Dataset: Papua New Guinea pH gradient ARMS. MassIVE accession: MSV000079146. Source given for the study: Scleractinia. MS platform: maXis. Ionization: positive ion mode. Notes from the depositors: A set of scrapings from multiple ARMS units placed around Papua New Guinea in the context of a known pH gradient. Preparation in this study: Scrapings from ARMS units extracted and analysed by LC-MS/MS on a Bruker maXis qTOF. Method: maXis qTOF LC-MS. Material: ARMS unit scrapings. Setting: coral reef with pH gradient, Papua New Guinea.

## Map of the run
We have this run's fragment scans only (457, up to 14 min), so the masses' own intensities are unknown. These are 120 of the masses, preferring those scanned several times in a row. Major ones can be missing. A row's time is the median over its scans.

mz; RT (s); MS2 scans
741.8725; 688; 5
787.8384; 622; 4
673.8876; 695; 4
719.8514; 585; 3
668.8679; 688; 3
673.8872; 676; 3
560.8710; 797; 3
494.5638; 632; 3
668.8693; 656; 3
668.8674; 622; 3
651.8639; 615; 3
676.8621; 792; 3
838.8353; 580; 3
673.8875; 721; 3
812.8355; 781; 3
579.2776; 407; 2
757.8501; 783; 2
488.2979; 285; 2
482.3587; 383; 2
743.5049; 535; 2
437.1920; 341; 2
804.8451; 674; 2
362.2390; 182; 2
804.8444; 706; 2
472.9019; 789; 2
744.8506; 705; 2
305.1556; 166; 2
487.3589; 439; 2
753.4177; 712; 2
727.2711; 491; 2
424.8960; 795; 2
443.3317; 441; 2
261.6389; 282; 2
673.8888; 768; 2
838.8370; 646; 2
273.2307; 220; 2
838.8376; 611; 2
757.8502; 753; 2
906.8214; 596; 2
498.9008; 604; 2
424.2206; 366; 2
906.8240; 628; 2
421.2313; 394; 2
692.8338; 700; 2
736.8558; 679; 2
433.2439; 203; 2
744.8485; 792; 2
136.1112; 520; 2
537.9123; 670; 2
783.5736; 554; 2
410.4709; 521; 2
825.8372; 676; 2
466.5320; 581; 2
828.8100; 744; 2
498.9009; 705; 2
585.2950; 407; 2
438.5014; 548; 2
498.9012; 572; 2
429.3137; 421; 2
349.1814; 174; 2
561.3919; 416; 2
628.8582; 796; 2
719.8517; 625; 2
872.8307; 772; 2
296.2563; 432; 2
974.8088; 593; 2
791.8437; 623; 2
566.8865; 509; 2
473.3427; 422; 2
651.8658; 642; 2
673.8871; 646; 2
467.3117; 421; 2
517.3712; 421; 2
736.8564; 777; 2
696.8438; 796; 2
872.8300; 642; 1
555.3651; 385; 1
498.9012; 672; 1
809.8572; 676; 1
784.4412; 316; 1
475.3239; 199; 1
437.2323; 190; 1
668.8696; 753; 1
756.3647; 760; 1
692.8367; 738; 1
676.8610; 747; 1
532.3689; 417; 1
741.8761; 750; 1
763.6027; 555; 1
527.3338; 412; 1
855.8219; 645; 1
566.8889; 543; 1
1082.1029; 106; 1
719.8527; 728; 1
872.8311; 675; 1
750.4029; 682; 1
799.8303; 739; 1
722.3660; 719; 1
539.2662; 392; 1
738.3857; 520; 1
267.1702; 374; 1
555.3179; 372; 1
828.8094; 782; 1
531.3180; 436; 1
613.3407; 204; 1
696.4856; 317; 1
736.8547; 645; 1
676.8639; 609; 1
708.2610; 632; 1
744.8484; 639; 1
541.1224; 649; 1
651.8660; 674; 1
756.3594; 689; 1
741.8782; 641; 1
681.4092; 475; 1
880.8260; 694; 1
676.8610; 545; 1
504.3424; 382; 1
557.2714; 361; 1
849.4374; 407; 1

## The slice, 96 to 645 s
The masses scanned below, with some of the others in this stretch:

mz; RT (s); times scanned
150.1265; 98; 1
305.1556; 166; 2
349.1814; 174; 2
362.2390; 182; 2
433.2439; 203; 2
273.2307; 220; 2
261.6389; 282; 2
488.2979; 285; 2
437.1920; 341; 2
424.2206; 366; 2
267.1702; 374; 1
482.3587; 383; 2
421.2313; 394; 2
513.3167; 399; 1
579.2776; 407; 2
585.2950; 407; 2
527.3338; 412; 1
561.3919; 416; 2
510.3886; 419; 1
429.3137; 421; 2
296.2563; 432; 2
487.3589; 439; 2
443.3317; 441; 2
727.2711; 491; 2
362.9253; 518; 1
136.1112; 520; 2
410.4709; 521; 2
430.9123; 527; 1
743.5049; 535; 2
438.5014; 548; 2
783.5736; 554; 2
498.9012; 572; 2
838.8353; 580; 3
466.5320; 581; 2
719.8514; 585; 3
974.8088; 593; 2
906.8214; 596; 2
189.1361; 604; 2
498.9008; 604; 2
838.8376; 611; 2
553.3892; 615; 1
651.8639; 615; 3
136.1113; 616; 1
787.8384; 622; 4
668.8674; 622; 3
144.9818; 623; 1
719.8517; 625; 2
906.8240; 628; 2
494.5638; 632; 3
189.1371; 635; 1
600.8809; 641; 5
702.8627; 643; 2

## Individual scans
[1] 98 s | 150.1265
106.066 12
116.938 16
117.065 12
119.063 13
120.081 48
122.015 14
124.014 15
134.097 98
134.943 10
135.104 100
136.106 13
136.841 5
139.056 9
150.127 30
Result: Ion formula probably C10H16N+. A better scan would help confirm this.
Peak assignments: 106.066 C7H8N+; 120.081 C8H10N+; 134.097 C9H12N+; 150.127 precursor

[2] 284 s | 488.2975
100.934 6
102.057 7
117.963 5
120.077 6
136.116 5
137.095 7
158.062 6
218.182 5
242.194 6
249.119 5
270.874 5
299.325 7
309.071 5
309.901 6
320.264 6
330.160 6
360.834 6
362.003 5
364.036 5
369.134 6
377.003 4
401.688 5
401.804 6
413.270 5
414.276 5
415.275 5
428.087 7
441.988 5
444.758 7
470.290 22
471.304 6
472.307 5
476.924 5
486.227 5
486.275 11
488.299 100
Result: Ion formula probably C26H43NNaO6+. A better scan would help confirm this.

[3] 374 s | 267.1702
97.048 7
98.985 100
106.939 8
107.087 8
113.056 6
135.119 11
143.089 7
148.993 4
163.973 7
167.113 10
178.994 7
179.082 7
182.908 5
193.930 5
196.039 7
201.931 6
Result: Ion formula probably C12H28O4P+. A better scan would help confirm this.
Peak assignments: 98.985 H4O4P+; 179.082 C7H16O3P+

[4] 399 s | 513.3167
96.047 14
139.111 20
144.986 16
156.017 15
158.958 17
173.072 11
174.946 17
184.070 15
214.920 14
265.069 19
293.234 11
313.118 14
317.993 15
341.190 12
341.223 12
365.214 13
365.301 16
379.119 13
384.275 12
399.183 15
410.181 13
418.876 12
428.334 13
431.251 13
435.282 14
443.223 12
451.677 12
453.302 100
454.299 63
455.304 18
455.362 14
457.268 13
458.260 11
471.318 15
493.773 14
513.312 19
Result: Ion formula probably C29H46NaO6+. A better scan would help confirm this.

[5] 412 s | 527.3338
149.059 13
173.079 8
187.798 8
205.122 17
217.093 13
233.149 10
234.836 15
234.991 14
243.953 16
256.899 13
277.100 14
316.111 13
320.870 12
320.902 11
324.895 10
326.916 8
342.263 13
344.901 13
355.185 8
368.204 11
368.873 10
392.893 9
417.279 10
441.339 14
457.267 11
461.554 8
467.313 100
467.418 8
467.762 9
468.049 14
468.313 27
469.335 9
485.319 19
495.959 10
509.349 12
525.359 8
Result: Ion formula probably C30H48NaO6+.

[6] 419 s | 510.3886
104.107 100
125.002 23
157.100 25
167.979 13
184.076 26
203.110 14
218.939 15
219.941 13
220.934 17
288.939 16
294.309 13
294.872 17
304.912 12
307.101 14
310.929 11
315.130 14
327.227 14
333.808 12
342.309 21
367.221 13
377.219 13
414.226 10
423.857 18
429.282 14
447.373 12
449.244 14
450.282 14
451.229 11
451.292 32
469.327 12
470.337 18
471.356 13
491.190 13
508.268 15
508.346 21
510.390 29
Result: Ion formula probably C26H57NO6P+. Some main peaks are unassigned, so the spectrum may be mixed.

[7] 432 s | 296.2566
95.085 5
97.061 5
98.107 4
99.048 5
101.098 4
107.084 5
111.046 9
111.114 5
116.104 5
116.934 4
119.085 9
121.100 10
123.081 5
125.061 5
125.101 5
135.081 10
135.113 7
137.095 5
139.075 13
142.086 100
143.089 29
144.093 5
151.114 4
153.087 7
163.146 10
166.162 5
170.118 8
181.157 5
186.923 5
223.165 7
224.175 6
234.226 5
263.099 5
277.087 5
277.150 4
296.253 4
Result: Ion formula probably C18H34NO2+. A better scan would help confirm this.
Peak assignments: 95.085 C7H11+; 107.084 C8H11+; 119.085 C9H11+; 121.100 C9H13+; 123.081 C8H11O+; 125.061 C7H9O2+; 135.081 C9H11O+; 137.095 C9H13O+; 139.075 C8H11O2+; 142.086 C7H12NO2+; 163.146 C12H19+; 170.118 C9H16NO2+; 181.157 C12H21O+

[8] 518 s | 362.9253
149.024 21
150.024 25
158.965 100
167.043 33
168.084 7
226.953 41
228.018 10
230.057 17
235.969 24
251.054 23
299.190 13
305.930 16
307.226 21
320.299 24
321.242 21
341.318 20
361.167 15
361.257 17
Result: Reads as salt cluster ion. A better scan would help confirm this.

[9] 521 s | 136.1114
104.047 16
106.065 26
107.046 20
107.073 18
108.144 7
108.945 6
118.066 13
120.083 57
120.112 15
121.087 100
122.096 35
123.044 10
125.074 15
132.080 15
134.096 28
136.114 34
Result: The ion is C9H14N+.

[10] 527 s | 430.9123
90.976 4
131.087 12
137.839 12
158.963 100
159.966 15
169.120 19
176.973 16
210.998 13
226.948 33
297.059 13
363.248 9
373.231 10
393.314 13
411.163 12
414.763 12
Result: Reads as salt cluster ion. A better scan would help confirm this.

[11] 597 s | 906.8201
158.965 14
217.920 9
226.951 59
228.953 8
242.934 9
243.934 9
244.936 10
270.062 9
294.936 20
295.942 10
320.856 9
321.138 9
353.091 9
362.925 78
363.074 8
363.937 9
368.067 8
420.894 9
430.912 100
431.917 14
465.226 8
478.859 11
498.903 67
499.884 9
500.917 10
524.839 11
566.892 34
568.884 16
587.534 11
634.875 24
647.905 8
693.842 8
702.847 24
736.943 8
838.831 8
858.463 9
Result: Reads as salt cluster ion. A better scan would help confirm this.

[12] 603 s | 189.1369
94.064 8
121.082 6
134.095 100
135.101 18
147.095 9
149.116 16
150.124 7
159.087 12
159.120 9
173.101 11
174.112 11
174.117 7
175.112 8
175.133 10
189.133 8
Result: Ion formula probably C12H17N2+. A better scan would help confirm this.
Peak assignments: 94.064 C6H8N+; 134.095 C9H12N+

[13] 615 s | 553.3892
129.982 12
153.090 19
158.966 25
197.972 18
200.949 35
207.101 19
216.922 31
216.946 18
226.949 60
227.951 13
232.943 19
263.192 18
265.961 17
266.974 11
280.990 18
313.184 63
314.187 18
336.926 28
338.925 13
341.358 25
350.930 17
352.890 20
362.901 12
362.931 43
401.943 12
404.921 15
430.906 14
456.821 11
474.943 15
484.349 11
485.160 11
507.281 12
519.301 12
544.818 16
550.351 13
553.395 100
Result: Ion formula probably C30H58NaO5S+. A better scan would help confirm this. Some main peaks are unassigned, so the spectrum may be mixed.

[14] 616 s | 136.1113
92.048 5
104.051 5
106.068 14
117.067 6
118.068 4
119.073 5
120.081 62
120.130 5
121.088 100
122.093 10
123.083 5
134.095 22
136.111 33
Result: Ion formula probably C9H14N+. A better scan would help confirm this.
Peak assignments: 92.048 C6H6N+; 120.081 C8H10N+; 136.111 precursor

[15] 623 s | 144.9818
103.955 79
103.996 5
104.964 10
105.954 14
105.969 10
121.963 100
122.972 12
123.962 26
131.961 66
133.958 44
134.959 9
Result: Reads as inorganic or metal-containing ion.

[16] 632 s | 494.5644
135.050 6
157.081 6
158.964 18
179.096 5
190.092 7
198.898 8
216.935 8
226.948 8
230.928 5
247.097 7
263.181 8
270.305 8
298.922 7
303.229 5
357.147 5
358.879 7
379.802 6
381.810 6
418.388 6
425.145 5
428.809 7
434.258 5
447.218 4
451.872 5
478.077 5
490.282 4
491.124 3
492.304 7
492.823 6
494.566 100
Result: Ion formula probably C34H72N+. A better scan would help confirm this.

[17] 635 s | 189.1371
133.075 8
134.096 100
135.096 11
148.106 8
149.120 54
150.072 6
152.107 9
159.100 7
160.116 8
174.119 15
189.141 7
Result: Ion formula probably C12H17N2+. A better scan would help confirm this.
Peak assignments: 133.075 C8H9N2+; 134.096 C9H12N+

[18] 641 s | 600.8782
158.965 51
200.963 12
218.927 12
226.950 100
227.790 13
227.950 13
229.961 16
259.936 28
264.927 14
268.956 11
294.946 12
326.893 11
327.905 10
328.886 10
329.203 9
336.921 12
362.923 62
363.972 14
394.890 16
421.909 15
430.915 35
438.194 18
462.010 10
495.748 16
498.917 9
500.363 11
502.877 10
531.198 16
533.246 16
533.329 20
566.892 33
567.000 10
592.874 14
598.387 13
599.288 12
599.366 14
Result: Reads as inorganic or metal-containing ion. A better scan would help confirm this.

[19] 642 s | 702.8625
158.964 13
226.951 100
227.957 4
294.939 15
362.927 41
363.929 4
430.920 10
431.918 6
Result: Reads as salt cluster ion. A better scan would help confirm this.

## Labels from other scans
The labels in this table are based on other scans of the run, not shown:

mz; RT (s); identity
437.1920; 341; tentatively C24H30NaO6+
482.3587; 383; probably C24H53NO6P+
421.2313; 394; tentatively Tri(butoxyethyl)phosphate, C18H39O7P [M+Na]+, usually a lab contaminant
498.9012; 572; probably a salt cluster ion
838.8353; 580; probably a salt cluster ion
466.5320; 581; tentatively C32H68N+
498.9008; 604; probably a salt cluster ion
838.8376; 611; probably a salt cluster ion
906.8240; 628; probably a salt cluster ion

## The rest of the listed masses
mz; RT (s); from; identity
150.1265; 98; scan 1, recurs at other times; tentatively C10H16N+ (perhaps background, or a peak's tail)
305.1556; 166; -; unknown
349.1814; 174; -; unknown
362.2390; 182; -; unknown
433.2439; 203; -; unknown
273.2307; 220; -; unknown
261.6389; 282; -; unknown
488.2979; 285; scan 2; tentatively C26H43NNaO6+
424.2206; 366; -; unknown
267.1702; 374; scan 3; tentatively C12H28O4P+
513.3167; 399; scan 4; tentatively C29H46NaO6+
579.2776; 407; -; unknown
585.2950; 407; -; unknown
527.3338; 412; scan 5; tentatively C30H48NaO6+
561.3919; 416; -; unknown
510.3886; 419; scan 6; tentatively C26H57NO6P+ (the spectrum may be mixed)
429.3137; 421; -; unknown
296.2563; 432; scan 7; tentatively C18H34NO2+
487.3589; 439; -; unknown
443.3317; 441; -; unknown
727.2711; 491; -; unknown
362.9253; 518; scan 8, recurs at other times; probably a salt cluster ion (perhaps background, or a peak's tail)
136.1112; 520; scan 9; probably C9H14N+
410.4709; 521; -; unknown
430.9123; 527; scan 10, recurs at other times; probably a salt cluster ion (perhaps background, or a peak's tail)
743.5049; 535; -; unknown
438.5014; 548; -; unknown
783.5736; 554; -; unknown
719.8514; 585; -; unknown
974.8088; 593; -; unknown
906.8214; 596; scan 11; probably a salt cluster ion
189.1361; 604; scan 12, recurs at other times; tentatively C12H17N2+ (perhaps background, or a peak's tail)
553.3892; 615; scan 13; tentatively C30H58NaO5S+ (the spectrum may be mixed)
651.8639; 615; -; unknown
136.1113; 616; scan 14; tentatively C9H14N+
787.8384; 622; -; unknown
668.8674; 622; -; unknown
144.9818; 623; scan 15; probably an inorganic or metal-containing ion
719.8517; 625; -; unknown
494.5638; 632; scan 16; tentatively C34H72N+
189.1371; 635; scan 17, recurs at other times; tentatively C12H17N2+ (perhaps background, or a peak's tail)
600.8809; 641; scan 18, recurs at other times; probably an inorganic or metal-containing ion (perhaps background, or a peak's tail)
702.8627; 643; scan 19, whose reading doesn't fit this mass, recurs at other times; unknown (perhaps background, or a peak's tail)